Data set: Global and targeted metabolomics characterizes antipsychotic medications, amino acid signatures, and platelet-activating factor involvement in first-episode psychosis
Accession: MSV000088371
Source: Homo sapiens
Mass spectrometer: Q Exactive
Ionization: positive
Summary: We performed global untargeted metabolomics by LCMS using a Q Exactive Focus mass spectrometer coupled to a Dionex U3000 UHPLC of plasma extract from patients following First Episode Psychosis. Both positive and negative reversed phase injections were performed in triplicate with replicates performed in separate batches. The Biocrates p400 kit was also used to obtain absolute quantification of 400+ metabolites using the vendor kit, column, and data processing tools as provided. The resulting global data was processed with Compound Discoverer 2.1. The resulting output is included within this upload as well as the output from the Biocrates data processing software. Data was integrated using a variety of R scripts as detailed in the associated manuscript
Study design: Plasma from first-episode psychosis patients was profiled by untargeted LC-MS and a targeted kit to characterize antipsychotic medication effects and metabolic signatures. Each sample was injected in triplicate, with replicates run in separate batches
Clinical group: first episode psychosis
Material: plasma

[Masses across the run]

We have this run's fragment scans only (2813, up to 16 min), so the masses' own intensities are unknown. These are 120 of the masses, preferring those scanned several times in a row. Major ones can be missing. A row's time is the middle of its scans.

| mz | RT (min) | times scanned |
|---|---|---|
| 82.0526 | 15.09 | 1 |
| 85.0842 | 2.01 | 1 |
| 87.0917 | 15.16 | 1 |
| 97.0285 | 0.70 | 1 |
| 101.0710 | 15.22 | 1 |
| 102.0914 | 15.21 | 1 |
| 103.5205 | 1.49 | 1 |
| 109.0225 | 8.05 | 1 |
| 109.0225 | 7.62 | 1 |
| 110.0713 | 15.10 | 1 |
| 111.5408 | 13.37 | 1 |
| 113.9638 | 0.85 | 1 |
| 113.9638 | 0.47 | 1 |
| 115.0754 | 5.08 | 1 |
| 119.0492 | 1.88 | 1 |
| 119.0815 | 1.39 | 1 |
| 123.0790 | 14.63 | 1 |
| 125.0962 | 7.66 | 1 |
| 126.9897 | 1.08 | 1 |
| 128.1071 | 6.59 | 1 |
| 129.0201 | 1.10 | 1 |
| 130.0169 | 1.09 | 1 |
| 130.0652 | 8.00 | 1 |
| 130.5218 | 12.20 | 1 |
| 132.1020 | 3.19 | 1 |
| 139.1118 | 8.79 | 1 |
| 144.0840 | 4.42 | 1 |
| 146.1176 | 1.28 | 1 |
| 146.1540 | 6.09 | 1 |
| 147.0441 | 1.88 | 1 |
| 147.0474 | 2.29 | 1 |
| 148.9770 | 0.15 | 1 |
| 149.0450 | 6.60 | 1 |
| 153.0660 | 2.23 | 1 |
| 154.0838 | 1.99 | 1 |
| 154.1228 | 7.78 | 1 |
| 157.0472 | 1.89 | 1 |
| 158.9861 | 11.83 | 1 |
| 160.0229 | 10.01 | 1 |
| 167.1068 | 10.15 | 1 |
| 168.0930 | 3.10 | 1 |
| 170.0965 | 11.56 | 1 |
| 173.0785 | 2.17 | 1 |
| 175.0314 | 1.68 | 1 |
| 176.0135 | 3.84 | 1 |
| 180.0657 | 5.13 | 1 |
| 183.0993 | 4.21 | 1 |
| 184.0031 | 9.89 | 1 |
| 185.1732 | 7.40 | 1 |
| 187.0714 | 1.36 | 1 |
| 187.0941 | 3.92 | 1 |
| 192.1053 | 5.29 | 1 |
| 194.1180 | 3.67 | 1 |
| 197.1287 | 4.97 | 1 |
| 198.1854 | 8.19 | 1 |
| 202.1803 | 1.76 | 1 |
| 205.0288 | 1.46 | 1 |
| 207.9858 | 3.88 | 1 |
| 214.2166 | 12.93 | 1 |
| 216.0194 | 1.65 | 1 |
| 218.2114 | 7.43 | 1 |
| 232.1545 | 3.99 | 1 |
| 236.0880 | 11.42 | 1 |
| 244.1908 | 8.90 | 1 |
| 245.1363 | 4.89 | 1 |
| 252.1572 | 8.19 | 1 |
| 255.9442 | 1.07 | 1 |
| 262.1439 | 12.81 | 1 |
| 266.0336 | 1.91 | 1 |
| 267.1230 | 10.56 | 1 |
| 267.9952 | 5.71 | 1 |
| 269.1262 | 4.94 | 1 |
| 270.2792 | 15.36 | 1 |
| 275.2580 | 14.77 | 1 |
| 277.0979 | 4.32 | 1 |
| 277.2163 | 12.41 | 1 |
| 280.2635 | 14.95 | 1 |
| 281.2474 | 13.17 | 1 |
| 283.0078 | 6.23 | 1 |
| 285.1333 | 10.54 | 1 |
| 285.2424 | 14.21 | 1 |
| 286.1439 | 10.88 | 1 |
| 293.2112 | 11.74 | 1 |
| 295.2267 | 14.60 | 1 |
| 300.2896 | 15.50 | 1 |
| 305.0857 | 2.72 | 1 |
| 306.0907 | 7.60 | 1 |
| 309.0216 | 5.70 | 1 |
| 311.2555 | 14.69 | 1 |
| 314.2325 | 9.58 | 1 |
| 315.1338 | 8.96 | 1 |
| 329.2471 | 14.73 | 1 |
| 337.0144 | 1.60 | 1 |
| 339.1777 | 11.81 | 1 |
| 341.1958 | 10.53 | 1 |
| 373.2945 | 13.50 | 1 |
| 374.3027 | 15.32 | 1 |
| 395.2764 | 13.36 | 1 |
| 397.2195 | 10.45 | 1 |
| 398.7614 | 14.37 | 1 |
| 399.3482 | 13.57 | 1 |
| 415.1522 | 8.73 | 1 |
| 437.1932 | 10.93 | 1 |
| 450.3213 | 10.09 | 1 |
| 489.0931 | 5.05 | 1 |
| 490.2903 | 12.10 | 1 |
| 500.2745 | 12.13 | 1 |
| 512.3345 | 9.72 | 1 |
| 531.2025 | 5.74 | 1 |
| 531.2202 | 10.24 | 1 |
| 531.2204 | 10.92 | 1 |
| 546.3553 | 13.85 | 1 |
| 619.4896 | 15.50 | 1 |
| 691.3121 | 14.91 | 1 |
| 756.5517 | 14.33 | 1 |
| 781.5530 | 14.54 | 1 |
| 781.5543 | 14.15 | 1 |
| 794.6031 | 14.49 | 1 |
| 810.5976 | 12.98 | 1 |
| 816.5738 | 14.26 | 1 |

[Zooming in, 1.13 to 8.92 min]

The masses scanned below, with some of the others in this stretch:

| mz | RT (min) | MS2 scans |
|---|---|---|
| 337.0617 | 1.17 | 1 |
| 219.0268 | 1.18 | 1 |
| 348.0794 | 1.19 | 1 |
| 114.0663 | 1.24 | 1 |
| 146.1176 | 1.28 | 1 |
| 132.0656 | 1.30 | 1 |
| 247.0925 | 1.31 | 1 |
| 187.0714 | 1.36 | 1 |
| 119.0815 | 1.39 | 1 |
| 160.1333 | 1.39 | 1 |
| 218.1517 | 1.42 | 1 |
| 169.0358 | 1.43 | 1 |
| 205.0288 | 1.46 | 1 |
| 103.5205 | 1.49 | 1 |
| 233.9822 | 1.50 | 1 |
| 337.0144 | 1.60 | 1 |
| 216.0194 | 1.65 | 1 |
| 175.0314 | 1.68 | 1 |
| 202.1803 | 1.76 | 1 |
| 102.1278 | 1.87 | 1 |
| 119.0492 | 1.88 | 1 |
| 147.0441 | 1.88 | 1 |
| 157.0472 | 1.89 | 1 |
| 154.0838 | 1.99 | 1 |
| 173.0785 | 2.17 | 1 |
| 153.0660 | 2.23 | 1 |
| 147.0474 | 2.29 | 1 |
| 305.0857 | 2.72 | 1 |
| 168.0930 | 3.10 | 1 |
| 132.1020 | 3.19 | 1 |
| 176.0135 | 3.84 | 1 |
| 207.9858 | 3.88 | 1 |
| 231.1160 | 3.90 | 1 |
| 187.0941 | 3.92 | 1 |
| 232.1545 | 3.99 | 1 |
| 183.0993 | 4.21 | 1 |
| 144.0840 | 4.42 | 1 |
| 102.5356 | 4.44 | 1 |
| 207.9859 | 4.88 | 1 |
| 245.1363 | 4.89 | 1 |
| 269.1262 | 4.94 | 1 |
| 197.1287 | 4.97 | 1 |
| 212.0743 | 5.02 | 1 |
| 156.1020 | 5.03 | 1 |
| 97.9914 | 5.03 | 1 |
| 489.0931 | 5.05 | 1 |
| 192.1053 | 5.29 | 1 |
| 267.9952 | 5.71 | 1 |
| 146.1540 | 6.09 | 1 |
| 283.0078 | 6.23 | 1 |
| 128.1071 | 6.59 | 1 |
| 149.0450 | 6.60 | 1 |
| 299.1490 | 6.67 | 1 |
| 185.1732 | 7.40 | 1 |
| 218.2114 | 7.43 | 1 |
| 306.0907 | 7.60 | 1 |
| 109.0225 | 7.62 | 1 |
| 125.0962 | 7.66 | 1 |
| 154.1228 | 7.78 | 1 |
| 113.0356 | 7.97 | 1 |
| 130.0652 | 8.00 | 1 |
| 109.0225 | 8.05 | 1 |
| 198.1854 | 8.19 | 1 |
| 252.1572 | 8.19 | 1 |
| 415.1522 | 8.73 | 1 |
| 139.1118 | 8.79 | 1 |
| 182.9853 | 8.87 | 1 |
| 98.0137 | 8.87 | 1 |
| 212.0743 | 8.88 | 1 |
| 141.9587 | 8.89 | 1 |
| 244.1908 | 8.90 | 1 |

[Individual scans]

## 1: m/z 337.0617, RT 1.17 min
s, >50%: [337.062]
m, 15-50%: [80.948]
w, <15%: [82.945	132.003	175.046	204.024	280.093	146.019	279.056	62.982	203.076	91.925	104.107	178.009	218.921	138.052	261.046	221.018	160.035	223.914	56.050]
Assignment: Fragments with one fitting formula: 104.107 C5H14NO+, 56.050 C3H6N+.

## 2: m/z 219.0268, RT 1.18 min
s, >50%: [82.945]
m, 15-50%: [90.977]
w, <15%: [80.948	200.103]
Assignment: Reads as inorganic or metal-containing ion. This scan alone may not settle the call. (p = 0.76)

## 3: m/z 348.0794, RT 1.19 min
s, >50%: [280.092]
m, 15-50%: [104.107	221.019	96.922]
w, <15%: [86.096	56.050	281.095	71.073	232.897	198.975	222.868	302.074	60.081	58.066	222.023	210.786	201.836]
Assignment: Fragments with one fitting formula: 104.107 C5H14NO+, 86.096 C5H12N+, 56.050 C3H6N+.

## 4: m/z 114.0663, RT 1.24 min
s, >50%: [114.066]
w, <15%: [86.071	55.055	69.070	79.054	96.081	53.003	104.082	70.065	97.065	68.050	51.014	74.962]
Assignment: Tentatively Creatinine, CN1CC(=O)NC1=N (C4H7N3O, [M+H]+).

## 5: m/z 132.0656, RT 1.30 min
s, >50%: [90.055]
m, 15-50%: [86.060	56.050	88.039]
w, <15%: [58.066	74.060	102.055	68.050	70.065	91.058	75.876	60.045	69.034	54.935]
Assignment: Ion formula C5H10NO3+; adduct and structure open. (p = 1.00). Class: Carboxylic acids and derivatives. Possibly formed in the source.
Annotated peaks:
m/z 56.050 C3H6N+ (C2H4O3 lost)
m/z 58.066 C3H8N+ (C2H2O3 lost)
m/z 74.060 C3H8NO+ (C2H2O2 lost)
m/z 86.060 C4H8NO+ (CH2O2 lost)
m/z 88.039 C3H6NO2+ (C2H4O lost)
m/z 90.055 C3H8NO2+ (C2H2O lost)
m/z 102.055 C4H8NO2+ (CH2O lost)

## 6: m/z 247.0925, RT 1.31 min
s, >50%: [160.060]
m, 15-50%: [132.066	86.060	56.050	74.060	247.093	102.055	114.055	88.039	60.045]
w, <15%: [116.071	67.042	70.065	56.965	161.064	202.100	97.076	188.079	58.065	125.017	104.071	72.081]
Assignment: Ion formula C9H15N2O6+; adduct and structure open. (p = 0.99).
Annotated peaks:
m/z 56.050 C3H6N+
m/z 60.045 C2H6NO+
m/z 70.065 C4H8N+
m/z 74.060 C3H8NO+
m/z 86.060 C4H8NO+
m/z 88.039 C3H6NO2+
m/z 102.055 C4H8NO2+
m/z 114.055 C5H8NO2+
m/z 116.071 C5H10NO2+
m/z 132.066 C5H10NO3+
m/z 160.060 C6H10NO4+ (C3H5NO2 lost)
m/z 247.093 precursor
Possible structures for C9H16N2O7 [M+H-H2O]+ (probability):
O=C(O)CN(CO)CCN(CC(=O)O)CC(=O)O 0.29
something else 0.71

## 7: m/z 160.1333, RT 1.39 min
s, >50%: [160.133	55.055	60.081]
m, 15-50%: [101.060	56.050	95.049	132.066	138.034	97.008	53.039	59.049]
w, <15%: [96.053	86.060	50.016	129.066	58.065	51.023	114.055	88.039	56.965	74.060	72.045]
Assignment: Ion formula C8H18NO2+; adduct and structure open. (p = 1.00).
Annotated peaks:
m/z 50.016 C4H2+•
m/z 51.023 C4H3+
m/z 53.039 C4H5+
m/z 55.055 C4H7+
m/z 56.050 C3H6N+
m/z 58.065 C3H8N+
m/z 59.049 C3H7O+
m/z 60.081 C3H10N+
m/z 72.045 C3H6NO+ (C5H12O lost)
m/z 74.060 C3H8NO+ (C5H10O lost)
m/z 86.060 C4H8NO+ (C4H10O lost)
m/z 88.039 C3H6NO2+ (C5H12 lost)
m/z 101.060 C5H9O2+ (C3H9N lost)
m/z 160.133 precursor

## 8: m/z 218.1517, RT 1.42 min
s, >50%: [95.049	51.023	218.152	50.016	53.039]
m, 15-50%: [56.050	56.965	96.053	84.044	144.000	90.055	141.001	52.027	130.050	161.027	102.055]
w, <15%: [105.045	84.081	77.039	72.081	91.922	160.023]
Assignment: Ion formula C12H21NNaO+; adduct and structure open. This ion alone may not settle the call. (p = 0.92).
Annotated peaks:
m/z 50.016 C4H2+•
m/z 51.023 C4H3+
m/z 53.039 C4H5+
m/z 56.050 C3H6N+
m/z 72.081 C4H10N+
m/z 77.039 C6H5+
m/z 84.044 C4H6NO+
m/z 84.081 C5H10N+
m/z 95.049 C6H7O+
m/z 218.152 precursor

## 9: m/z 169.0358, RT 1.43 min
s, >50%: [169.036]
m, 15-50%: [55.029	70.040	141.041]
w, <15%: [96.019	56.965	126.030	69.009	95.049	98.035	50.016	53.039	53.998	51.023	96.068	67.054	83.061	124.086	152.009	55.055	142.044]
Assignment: C5H4N4O3, [M+H]+: Uric acid or an isomer (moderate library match). O=c1[nH]c(=O)c2[nH]c(=O)[nH]c2[nH]1. Class: Organoheterocyclic compounds / Imidazopyrimidines.
Annotated peaks:
m/z 55.029 C2H3N2+
m/z 69.009 C2HN2O+
m/z 96.019 C3H2N3O+ (C2H3NO2 lost)
m/z 98.035 C3H4N3O+ (C2HNO2 lost)
m/z 126.030 C4H4N3O2+ (HNCO lost)
m/z 141.041 C4H5N4O2+ (CO lost)
m/z 169.036 precursor

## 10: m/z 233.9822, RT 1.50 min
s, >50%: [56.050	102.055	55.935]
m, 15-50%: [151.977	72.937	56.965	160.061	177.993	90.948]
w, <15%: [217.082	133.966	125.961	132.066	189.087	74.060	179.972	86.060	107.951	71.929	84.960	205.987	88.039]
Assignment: Likely iron adduct ion: FeC6H10O6+. (p = 0.77)

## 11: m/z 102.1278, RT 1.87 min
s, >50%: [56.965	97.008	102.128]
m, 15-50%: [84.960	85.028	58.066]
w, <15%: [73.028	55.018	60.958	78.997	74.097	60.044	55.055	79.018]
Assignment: C6H16N+; most likely C6H15N as [M+H]+. No structure assigned. Some main peaks are unassigned, so the spectrum may be mixed.

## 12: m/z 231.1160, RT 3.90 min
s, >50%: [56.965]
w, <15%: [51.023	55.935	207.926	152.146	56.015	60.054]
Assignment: Reads as inorganic or metal-containing ion. (p = 0.80)

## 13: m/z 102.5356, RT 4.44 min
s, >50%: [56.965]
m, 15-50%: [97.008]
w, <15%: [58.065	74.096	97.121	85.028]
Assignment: No annotation.

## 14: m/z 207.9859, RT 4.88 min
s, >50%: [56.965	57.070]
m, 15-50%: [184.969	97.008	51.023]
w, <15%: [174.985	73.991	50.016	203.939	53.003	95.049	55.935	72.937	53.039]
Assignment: Not annotated.

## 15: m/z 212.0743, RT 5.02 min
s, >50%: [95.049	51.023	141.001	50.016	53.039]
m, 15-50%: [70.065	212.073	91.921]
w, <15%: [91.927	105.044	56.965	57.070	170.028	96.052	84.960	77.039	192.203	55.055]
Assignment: Ion formula probably C10H14NO2S+. (p = 0.54).
Annotated peaks:
m/z 50.016 C4H2+•
m/z 51.023 C4H3+
m/z 53.039 C4H5+
m/z 55.055 C4H7+
m/z 57.070 C4H9+
m/z 70.065 C4H8N+
m/z 77.039 C6H5+
m/z 95.049 C6H7O+
m/z 141.001 C6H5O2S+ (C4H9N lost)
m/z 170.028 C7H8NO2S+ (C3H6 lost)
m/z 212.073 precursor
Possible structures for C10H13NO2S [M+H]+ (probability):
1-(benzenesulfonyl)pyrrolidine, O=S(=O)(c1ccccc1)N1CCCC1 0.44
something else 0.56

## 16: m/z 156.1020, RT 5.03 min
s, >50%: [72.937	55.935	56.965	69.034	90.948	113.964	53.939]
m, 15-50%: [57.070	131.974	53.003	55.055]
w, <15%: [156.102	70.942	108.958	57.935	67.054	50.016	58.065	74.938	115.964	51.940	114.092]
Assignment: Ion formula C8H14NO2+; adduct and structure open. This ion alone may not settle the call. Some main peaks are unassigned, so the spectrum may be mixed.

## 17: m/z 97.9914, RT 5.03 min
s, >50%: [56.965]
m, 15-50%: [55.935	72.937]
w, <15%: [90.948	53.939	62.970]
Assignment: Reads as inorganic or metal-containing ion. (p = 0.80)

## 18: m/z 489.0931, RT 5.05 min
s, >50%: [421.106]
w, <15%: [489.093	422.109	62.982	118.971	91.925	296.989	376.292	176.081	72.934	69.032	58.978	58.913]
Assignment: Unassigned.

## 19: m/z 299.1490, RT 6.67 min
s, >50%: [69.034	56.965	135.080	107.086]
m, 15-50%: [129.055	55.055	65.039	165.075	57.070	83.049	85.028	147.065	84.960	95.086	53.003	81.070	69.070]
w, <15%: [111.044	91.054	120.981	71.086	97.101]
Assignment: Ion formula probably C15H23O6+. (p = 0.54).
Annotated peaks:
m/z 53.003 C3HO+
m/z 55.055 C4H7+
m/z 57.070 C4H9+
m/z 65.039 C5H5+
m/z 69.034 C4H5O+
m/z 69.070 C5H9+
m/z 71.086 C5H11+
m/z 81.070 C6H9+
m/z 83.049 C5H7O+
m/z 85.028 C4H5O2+
m/z 91.054 C7H7+
m/z 95.086 C7H11+
m/z 97.101 C7H13+
m/z 107.086 C8H11+
m/z 111.044 C6H7O2+
m/z 129.055 C6H9O3+
m/z 135.080 C9H11O+
m/z 147.065 C6H11O4+
m/z 165.075 C6H13O5+

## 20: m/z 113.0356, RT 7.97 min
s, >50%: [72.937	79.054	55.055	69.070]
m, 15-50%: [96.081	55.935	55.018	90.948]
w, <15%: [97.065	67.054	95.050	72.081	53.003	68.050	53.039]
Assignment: Fragments with one fitting formula: 55.018 C3H3O+.

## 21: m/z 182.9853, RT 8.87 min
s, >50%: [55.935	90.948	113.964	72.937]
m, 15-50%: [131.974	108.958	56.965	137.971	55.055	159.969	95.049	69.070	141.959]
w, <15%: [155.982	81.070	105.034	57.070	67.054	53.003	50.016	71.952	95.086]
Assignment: Reads as inorganic or metal-containing ion. (p = 0.80)

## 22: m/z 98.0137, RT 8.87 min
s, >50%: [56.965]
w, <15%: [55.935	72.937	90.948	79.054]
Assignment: Reads as inorganic or metal-containing ion. (p = 0.80)

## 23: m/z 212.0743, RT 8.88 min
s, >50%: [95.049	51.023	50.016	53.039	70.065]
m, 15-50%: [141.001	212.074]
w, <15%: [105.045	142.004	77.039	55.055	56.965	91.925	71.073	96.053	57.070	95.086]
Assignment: Ion formula probably C10H14NO2S+. (p = 0.54).
Annotated peaks:
m/z 50.016 C4H2+•
m/z 51.023 C4H3+
m/z 53.039 C4H5+
m/z 55.055 C4H7+
m/z 57.070 C4H9+
m/z 70.065 C4H8N+
m/z 77.039 C6H5+
m/z 95.049 C6H7O+
m/z 95.086 C7H11+
m/z 141.001 C6H5O2S+ (C4H9N lost)
m/z 212.074 precursor
Possible structures for C10H13NO2S [M+H]+ (probability):
1-(benzenesulfonyl)pyrrolidine, O=S(=O)(c1ccccc1)N1CCCC1 0.44
something else 0.56

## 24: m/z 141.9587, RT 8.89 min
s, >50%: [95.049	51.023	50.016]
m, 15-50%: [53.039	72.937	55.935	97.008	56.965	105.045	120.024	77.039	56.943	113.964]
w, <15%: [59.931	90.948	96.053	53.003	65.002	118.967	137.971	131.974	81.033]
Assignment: Likely iron adduct ion: FeC3H4NO2+. (p = 0.97)

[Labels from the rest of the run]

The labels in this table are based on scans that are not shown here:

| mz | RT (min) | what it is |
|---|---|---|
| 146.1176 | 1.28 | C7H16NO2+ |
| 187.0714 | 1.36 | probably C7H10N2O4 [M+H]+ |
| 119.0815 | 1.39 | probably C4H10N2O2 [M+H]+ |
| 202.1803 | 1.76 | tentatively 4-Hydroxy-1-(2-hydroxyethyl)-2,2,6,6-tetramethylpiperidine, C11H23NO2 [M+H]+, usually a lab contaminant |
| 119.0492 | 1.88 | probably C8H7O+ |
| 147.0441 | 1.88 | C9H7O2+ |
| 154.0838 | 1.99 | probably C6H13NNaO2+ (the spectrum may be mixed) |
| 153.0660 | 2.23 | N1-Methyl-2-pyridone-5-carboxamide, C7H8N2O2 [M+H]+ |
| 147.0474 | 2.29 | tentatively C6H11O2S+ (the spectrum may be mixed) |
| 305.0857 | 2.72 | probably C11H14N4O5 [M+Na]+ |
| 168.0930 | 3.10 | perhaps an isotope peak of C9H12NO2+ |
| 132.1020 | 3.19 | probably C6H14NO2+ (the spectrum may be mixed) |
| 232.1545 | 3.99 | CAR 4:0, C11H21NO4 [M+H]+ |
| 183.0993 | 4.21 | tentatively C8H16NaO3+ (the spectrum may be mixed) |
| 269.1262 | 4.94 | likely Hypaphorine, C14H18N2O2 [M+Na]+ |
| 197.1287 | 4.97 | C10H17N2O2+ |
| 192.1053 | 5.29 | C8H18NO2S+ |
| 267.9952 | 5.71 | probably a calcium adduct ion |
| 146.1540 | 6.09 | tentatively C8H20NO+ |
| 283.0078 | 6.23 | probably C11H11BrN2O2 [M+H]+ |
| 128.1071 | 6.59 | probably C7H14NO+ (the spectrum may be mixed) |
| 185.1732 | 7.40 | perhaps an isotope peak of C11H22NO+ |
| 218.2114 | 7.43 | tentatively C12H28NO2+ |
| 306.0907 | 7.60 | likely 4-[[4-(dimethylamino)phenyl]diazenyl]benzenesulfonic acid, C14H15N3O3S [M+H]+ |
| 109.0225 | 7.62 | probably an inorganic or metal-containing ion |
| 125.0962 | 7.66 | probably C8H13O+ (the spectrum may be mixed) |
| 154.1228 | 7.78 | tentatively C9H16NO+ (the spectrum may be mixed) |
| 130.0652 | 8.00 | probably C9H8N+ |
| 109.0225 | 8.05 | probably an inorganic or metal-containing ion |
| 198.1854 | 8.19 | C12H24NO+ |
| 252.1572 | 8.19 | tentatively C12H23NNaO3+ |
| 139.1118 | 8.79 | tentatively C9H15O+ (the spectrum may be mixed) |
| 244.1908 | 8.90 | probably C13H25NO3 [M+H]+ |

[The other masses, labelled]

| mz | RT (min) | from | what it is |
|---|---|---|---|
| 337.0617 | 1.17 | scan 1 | not assigned |
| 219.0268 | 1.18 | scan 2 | probably an inorganic or metal-containing ion |
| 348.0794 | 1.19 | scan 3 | not assigned |
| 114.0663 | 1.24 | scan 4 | tentatively Creatinine, C4H7N3O [M+H]+ |
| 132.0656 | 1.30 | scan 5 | C5H10NO3+ |
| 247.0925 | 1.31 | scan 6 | C9H15N2O6+ |
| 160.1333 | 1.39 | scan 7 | C8H18NO2+ |
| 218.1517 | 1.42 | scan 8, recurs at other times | probably C12H21NNaO+ (perhaps background, or a peak's tail) |
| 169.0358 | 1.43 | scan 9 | tentatively Uric acid or an isomer, C5H4N4O3 [M+H]+ |
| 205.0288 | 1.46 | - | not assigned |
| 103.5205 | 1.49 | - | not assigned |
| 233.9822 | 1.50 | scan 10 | probably an iron adduct ion |
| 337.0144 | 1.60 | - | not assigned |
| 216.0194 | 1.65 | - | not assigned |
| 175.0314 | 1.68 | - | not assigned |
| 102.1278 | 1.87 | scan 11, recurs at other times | probably C6H15N [M+H]+ (the spectrum may be mixed) (perhaps background, or a peak's tail) |
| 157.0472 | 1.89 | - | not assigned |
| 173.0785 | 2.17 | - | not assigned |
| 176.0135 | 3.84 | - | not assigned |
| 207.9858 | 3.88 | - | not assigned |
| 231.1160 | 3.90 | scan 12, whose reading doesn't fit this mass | not assigned |
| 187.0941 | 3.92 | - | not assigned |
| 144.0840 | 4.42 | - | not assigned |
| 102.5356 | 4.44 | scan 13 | not assigned |
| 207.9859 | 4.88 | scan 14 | not assigned |
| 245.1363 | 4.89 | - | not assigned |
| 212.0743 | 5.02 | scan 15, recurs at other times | tentatively C10H14NO2S+ (perhaps background, or a peak's tail) |
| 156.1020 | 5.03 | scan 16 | probably C8H14NO2+ (the spectrum may be mixed) |
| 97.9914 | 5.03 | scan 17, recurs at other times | probably an inorganic or metal-containing ion (perhaps background, or a peak's tail) |
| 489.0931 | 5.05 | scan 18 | not assigned |
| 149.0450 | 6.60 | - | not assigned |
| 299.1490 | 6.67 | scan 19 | tentatively C15H23O6+ |
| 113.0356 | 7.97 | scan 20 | not assigned |
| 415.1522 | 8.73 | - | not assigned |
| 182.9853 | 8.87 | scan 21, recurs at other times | probably an inorganic or metal-containing ion (perhaps background, or a peak's tail) |
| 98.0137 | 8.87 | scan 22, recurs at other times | probably an inorganic or metal-containing ion (perhaps background, or a peak's tail) |
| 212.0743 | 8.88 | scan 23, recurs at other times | tentatively C10H14NO2S+ (perhaps background, or a peak's tail) |
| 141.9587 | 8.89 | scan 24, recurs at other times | probably an iron adduct ion (perhaps background, or a peak's tail) |